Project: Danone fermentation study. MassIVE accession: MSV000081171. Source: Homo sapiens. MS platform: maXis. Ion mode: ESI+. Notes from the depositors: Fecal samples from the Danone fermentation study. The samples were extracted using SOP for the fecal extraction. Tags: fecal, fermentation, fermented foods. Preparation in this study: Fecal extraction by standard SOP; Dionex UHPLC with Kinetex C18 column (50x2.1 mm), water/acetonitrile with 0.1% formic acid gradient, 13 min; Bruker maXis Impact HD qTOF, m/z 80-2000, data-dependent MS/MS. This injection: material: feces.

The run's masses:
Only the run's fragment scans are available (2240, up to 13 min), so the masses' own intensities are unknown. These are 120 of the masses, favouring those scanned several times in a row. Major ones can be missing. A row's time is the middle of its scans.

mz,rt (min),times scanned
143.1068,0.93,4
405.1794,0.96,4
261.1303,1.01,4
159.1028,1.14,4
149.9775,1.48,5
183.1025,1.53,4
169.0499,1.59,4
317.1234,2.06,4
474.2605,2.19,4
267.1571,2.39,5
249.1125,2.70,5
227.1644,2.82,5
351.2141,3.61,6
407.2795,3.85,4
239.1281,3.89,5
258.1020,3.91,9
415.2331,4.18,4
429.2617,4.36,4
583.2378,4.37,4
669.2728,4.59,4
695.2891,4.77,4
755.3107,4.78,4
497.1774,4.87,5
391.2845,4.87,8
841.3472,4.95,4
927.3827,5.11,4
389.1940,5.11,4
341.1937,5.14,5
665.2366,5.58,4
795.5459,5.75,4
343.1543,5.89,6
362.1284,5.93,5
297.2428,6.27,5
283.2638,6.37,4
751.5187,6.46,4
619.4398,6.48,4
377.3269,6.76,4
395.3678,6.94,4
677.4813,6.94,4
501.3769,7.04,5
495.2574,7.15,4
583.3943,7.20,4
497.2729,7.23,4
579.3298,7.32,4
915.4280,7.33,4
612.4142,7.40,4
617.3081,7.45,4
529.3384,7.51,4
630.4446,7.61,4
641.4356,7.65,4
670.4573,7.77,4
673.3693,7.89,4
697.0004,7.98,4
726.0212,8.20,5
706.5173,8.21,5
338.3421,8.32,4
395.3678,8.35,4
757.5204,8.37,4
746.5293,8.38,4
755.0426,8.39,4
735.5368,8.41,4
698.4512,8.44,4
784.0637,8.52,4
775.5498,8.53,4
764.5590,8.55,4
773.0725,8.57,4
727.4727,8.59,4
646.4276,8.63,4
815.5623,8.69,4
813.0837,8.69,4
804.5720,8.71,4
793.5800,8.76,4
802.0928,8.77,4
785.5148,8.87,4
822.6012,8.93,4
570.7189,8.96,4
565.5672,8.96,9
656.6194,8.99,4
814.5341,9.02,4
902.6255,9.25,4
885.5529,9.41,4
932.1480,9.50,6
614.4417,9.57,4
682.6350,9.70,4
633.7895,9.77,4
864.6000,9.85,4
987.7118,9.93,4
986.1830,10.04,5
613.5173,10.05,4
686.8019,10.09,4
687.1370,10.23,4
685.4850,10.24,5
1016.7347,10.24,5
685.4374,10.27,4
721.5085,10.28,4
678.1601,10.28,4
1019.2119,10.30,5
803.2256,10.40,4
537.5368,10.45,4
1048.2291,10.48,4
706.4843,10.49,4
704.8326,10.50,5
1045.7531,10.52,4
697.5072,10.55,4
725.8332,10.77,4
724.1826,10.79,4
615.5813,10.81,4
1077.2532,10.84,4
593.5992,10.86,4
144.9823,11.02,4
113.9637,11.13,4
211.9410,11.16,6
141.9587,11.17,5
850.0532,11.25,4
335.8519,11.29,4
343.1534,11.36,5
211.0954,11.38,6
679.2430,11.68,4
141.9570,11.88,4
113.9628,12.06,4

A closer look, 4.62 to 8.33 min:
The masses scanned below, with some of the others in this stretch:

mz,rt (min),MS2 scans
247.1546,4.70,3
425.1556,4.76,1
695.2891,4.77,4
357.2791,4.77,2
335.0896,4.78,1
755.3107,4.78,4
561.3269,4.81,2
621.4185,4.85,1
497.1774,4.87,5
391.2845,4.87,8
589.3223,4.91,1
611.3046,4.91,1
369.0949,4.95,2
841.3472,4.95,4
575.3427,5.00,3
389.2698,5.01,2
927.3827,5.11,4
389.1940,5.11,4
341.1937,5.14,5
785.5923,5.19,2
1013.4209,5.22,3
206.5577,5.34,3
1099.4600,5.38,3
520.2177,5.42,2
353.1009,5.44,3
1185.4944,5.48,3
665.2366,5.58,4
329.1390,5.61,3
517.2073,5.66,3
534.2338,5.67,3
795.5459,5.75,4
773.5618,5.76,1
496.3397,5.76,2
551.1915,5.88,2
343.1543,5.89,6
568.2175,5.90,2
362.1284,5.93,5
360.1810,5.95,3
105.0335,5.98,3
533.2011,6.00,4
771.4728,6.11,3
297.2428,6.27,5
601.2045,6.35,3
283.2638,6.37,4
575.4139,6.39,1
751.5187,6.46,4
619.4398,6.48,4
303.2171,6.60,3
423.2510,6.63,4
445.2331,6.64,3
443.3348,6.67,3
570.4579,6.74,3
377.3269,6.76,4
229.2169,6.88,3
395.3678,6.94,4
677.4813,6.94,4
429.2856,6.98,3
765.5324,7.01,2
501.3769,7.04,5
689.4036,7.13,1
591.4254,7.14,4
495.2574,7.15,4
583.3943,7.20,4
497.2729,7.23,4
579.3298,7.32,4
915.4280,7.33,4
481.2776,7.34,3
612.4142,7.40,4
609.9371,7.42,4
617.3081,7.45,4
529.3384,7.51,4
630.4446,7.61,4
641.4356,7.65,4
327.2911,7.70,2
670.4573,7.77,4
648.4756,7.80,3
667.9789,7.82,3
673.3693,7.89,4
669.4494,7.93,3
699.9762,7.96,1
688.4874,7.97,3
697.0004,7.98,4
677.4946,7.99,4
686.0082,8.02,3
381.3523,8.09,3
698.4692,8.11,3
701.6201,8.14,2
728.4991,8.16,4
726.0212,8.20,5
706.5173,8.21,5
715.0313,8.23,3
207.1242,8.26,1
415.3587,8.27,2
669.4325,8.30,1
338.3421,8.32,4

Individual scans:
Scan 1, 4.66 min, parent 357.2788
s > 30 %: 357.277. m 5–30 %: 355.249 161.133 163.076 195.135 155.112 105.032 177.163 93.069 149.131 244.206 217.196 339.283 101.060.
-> Best ion formula, uncertain: C24H37O2+.

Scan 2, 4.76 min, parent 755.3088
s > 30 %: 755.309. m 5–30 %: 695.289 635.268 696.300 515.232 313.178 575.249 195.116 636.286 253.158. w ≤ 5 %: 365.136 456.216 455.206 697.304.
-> Losses from the precursor: C2H4O2 to 695.289, C6H12O6 to 575.249. Best ion formula, uncertain: C34H52NaO17+.

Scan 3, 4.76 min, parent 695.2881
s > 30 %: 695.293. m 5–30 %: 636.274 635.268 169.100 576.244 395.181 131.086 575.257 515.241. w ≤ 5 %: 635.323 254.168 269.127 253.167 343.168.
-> Losses from the precursor: C2H4O2 to 635.268. The ion is C32H48NaO15+. A better scan would help confirm this.

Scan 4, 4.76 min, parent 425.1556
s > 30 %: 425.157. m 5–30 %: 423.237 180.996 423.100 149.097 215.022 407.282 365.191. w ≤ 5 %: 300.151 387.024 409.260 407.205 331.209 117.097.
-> Best ion formula, uncertain: C22H26NaO7+. A better scan would help confirm this.

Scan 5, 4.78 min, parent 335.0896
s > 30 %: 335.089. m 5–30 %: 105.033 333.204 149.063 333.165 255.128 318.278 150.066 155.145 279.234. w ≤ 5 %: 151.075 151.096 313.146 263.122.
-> The ion is C18H16NaO5+. This ion alone may not settle the call.

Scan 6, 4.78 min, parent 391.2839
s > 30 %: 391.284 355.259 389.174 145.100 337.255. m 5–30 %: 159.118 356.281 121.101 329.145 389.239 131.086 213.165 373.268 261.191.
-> The ion is C24H39O4+.

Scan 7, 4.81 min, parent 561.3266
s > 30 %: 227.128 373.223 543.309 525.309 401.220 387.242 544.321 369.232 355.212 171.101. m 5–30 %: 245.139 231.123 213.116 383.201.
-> Best ion formula, uncertain: C28H49O11+.

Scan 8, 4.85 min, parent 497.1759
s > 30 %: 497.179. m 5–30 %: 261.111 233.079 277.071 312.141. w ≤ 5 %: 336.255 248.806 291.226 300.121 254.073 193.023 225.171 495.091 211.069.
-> Best ion formula, uncertain: C25H30NaO9+. A better scan would help confirm this.

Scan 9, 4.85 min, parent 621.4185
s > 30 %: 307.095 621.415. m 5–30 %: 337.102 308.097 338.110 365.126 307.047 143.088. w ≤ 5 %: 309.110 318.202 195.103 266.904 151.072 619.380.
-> Best ion formula, uncertain: C30H62NaO11+. This ion alone may not settle the call.

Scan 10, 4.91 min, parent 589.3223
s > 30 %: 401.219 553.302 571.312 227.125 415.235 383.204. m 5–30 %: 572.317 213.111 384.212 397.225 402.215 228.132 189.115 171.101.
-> Losses from the precursor: H2O to 571.312, 2 H2O to 553.302. Best ion formula, uncertain: C29H49O12+.

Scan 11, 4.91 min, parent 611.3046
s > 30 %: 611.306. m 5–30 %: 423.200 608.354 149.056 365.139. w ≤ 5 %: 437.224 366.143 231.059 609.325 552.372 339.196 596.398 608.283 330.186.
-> The ion is C29H48NaO12+. A better scan would help confirm this.

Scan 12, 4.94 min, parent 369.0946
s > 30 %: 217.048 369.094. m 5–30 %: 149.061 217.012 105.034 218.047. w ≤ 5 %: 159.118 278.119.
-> Best ion formula, uncertain: C18H18NaO7+. A better scan would help confirm this.

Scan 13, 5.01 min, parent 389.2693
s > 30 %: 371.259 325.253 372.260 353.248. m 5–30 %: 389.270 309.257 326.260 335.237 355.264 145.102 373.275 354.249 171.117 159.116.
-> Losses from the precursor: H2O to 371.259, 2 H2O to 353.248, CH2O2 + H2O to 325.253. Tentatively 3,12-Diketocholanic acid, CC(CCC(=O)O)C1CCC2C3CCC4CC(=O)CCC4(C)C3CC(=O)C12C or a related isomer (C24H36O4, [M+H]+). Class: Steroids and steroid derivatives.
Ranked candidates for C24H36O4 [M+H]+: 3,12-Diketocholanic acid, CC(CCC(=O)O)C1CCC2C3CCC4CC(=O)CCC4(C)C3CC(=O)C12C (0.32); 7,12-Dioxo-5beta-cholan-24-oic acid, CC(CCC(=O)O)C1CCC2C3C(=O)CC4CCCCC4(C)C3CC(=O)C12C (0.05); other (0.63)

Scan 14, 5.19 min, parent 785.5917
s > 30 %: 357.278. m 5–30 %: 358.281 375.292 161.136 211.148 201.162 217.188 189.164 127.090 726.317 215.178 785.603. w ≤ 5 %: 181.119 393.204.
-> The ion is C48H81O8+.

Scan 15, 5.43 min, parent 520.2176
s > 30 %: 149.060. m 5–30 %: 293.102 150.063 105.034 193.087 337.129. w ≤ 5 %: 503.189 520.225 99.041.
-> Likely formula C26H30O10 ([M+NH4]+, ion C26H34NO10+). Class: Benzene and substituted derivatives.
Ranked candidates for C26H30O10 [M+NH4]+: O=C(CCC(=O)OCCOCCOC(=O)c1ccccc1)OCCOCCOC(=O)c1ccccc1 (in silico) (0.23); other (0.77)

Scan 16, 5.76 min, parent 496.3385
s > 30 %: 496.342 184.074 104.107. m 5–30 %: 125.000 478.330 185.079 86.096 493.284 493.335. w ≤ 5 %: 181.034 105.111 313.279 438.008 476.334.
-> [M+H]+ of LPC 16:0, C24H50NO7P (rule-based lipid annotation).

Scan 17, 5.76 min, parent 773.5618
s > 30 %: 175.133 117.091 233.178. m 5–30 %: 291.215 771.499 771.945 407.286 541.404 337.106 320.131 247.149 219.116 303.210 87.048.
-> Tentatively CC(O)COC(C)COC(C)COC(C)COC(C)COC(C)COC(C)COC(C)COC(C)COC(C)COC(C)COC(C)COC(C)CO (C39H80O14, [M+H]+). A better scan would help confirm this.
Ranked candidates for C39H80O14 [M+H]+: CC(O)COC(C)COC(C)COC(C)COC(C)COC(C)COC(C)COC(C)COC(C)COC(C)COC(C)COC(C)COC(C)CO (0.65); other (0.35)

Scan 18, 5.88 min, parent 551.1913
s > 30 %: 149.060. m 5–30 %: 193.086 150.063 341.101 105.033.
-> Likely formula C30H30O10 ([M+H]+, ion C30H31O10+). Class: Benzene and substituted derivatives.
Ranked candidates for C30H30O10 [M+H]+: O=C(OCCOCCOC(=O)c1ccccc1C(=O)OCCOCCOC(=O)c1ccccc1)c1ccccc1 (in silico) (0.22); other (0.78)

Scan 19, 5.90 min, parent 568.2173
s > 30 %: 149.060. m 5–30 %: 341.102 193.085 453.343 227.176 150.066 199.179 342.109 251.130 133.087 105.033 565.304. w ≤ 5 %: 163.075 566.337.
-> Comes out with scan 18, and together they fit one molecule, C30H30O10, as [M+H]+ there and [M+NH4]+ here. So this ion is probably C30H34NO10+.
Ranked candidates for C30H30O10 [M+NH4]+: O=C(OCCOCCOC(=O)c1ccccc1C(=O)OCCOCCOC(=O)c1ccccc1)c1ccccc1 (in silico) (0.15); O=C(OCCOCCOC(=O)c1ccc(C(=O)OCCOCCOC(=O)c2ccccc2)cc1)c1ccccc1 (in silico) (0.06); other (0.79)

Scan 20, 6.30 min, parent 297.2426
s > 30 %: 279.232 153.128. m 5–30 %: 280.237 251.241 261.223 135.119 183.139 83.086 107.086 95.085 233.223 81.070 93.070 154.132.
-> The ion is C18H33O3+.

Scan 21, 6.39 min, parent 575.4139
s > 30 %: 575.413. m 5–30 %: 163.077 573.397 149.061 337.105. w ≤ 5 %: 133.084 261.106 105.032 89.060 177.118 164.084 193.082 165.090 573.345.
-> Best ion formula, uncertain: C29H60NaO9+. This ion alone may not settle the call.

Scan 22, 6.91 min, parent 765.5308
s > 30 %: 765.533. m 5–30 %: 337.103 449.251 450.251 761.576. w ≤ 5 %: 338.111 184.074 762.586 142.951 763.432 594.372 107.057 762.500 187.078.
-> Best ion formula, uncertain: C38H78NaO13+. This ion alone may not settle the call.

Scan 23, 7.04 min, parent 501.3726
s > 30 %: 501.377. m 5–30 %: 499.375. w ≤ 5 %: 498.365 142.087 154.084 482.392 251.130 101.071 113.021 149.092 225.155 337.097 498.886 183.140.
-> Fragments with one fitting formula: 149.092 C5H13N2O3+, 142.087 C7H12NO2+, 101.071 C4H9N2O+.

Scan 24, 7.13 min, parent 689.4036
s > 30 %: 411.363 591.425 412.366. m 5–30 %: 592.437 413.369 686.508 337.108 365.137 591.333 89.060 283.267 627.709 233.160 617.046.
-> Losses from the precursor: H3PO4 to 591.425. Best ion formula, uncertain: C35H62O11P+.

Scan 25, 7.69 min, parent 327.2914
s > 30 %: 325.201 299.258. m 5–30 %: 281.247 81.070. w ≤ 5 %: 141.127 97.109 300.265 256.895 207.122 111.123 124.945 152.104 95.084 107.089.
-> Best ion formula, uncertain: C20H39O3+. A better scan would help confirm this. Some main peaks are unassigned, so the spectrum may be mixed.

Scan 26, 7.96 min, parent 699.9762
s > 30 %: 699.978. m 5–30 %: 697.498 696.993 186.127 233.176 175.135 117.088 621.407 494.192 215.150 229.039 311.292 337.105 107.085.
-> Fragments with one fitting formula: 107.085 C8H11+.

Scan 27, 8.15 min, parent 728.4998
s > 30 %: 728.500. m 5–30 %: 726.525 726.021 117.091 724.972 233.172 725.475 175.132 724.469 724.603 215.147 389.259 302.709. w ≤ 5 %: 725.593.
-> Fragments with one fitting formula: 117.091 C6H13O2+.

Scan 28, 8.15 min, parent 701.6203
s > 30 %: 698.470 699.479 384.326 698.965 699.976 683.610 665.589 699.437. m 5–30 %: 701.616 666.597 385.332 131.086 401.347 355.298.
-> Losses from the precursor: H2O to 683.610. Best ion formula, uncertain: C44H81N2O4+.

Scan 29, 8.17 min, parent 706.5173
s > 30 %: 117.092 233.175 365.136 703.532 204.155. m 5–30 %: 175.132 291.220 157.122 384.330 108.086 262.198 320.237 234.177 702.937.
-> Fragments with one fitting formula: 117.092 C6H13O2+.

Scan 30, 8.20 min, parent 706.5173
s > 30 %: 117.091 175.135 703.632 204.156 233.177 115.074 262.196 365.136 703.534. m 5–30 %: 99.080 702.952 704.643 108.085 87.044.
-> Fragments with one fitting formula: 117.091 C6H13O2+, 87.044 C4H7O2+.

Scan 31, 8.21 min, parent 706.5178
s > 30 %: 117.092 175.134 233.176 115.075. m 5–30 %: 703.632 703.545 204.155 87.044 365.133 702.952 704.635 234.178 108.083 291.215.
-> Fragments with one fitting formula: 117.092 C6H13O2+, 87.044 C4H7O2+.

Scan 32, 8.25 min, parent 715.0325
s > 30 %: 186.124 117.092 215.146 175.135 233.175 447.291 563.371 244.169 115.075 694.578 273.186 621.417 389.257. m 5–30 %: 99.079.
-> Fragments with one fitting formula: 117.092 C6H13O2+.

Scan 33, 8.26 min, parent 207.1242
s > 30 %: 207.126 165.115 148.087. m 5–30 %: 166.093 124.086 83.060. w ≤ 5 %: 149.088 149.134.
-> Losses from the precursor: C2H2O to 165.115. Likely formula C10H14N4O ([M+H]+, ion C10H15N4O+).

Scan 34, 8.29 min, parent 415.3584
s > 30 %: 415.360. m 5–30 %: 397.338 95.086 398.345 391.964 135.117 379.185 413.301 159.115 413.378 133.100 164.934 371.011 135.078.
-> Best ion formula, uncertain: C28H47O2+. A better scan would help confirm this.

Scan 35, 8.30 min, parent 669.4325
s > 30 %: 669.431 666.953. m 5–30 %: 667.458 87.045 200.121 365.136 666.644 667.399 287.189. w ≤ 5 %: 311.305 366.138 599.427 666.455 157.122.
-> Fragments with one fitting formula: 87.045 C4H7O2+.

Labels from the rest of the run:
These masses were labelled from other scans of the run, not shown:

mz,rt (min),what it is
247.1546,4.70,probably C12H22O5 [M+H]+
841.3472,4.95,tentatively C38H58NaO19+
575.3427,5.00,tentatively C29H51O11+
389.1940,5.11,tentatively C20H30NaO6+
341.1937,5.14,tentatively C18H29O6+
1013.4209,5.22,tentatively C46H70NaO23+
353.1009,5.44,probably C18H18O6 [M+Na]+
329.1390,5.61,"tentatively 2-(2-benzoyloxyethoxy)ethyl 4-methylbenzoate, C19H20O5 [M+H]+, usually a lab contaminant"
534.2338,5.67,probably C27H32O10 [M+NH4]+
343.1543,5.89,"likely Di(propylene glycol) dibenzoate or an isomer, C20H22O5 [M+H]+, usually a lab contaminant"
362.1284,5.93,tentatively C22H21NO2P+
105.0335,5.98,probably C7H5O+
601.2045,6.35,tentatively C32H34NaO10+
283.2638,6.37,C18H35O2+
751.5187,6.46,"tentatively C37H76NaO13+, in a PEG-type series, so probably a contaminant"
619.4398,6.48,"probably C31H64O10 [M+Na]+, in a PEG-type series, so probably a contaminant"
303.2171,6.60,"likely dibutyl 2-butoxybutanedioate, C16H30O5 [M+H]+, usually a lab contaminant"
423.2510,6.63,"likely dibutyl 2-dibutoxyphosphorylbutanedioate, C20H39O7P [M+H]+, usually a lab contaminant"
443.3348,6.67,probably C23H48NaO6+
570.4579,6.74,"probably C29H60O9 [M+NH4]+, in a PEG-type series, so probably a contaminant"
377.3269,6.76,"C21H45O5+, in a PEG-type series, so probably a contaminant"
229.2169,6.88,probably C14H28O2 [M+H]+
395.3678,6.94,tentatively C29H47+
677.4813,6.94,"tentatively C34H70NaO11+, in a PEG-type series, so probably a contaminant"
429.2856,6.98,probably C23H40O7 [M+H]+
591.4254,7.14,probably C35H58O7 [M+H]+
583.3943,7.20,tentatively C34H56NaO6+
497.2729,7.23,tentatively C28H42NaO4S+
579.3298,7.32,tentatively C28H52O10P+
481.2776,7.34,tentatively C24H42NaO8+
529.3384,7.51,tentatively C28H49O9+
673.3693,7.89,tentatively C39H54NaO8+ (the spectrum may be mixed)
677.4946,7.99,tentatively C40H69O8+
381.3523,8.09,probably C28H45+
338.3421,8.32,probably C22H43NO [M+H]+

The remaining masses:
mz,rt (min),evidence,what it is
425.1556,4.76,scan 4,tentatively C22H26NaO7+
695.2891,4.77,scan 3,probably C32H48NaO15+
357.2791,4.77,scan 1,tentatively C24H37O2+
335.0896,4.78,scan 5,probably C18H16NaO5+
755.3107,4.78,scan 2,tentatively C34H52NaO17+
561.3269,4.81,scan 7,tentatively C28H49O11+
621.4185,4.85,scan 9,tentatively C30H62NaO11+
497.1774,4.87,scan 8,tentatively C25H30NaO9+
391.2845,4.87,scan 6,probably C24H39O4+
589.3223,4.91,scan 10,tentatively C29H49O12+
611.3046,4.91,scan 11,probably C29H48NaO12+
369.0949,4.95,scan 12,tentatively C18H18NaO7+
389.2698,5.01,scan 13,"tentatively 3,12-Diketocholanic acid or an isomer, C24H36O4 [M+H]+"
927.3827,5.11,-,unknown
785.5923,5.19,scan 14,C48H81O8+
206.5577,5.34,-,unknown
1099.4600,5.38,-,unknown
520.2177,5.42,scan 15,probably C26H30O10 [M+NH4]+
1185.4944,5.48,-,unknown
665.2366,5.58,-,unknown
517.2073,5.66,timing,probably [M+H]+ of the molecule that gives 534.2338 (C27H32O10)
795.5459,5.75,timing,"probably [M+Na]+ of the molecule that gives 773.5618 (C39H80O14), usually a lab contaminant"
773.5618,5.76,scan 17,"tentatively CC(O)COC(C)COC(C)COC(C)COC(C)COC(C)COC(C)COC(C)COC(C)COC(C)COC(C)COC(C)COC(C)CO, C39H80O14 [M+H]+, usually a lab contaminant"
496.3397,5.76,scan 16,"LPC 16:0, C24H50NO7P [M+H]+"
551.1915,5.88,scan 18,probably C30H30O10 [M+H]+
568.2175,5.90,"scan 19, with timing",probably [M+NH4]+ of the molecule that gives 551.1915 (C30H30O10)
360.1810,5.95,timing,"probably [M+NH4]+ of the molecule that gives 343.1543 (likely Di(propylene glycol) dibenzoate or an isomer), usually a lab contaminant"
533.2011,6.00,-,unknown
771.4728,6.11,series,"likely an ethoxylated polymer, in a series with steps of C2H4O"
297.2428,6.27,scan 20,C18H33O3+
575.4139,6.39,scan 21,"tentatively C29H60NaO9+, in a PEG-type series, so probably a contaminant"
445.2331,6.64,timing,"probably [M+Na]+ of the molecule that gives 423.2510 (likely dibutyl 2-dibutoxyphosphorylbutanedioate), usually a lab contaminant"
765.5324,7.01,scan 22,tentatively C38H78NaO13+
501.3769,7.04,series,"likely an ethoxylated polymer, in a series with steps of C2H4O"
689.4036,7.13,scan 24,tentatively C35H62O11P+
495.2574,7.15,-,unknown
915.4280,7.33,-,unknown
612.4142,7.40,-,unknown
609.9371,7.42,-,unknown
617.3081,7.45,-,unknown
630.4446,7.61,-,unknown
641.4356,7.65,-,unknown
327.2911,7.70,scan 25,tentatively C20H39O3+ (the spectrum may be mixed)
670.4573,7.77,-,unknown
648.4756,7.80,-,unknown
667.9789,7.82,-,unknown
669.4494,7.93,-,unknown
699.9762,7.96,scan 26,unknown
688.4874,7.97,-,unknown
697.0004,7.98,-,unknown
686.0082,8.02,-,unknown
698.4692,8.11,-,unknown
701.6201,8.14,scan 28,tentatively C44H81N2O4+
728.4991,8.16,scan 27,unknown
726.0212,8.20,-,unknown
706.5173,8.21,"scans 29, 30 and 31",unknown
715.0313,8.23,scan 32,unknown
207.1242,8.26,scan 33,probably C10H14N4O [M+H]+
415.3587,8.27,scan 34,tentatively C28H47O2+
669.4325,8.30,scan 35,unknown

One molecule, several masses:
- At 5.67 min, 2 masses probably come from one molecule, C27H32O10: 534.2338 [M+NH4]+ and 517.2073 [M+H]+.
- At 5.76 min, 2 masses probably come from one molecule, tentatively CC(O)COC(C)COC(C)COC(C)COC(C)COC(C)COC(C)COC(C)COC(C)COC(C)COC(C)COC(C)COC(C)CO (C39H80O14), usually a lab contaminant: 773.5618 [M+H]+ and 795.5459 [M+Na]+.
- At 5.88 min, 2 masses probably come from one molecule, C30H30O10: 551.1915 [M+H]+ and 568.2175 [M+NH4]+.
- At 5.89 min, 2 masses probably come from one molecule, likely Di(propylene glycol) dibenzoate or an isomer (C20H22O5), usually a lab contaminant: 343.1543 [M+H]+ and 360.1810 [M+NH4]+.
- At 6.63 min, 2 masses probably come from one molecule, likely dibutyl 2-dibutoxyphosphorylbutanedioate (C20H39O7P), usually a lab contaminant: 423.2510 [M+H]+ and 445.2331 [M+Na]+.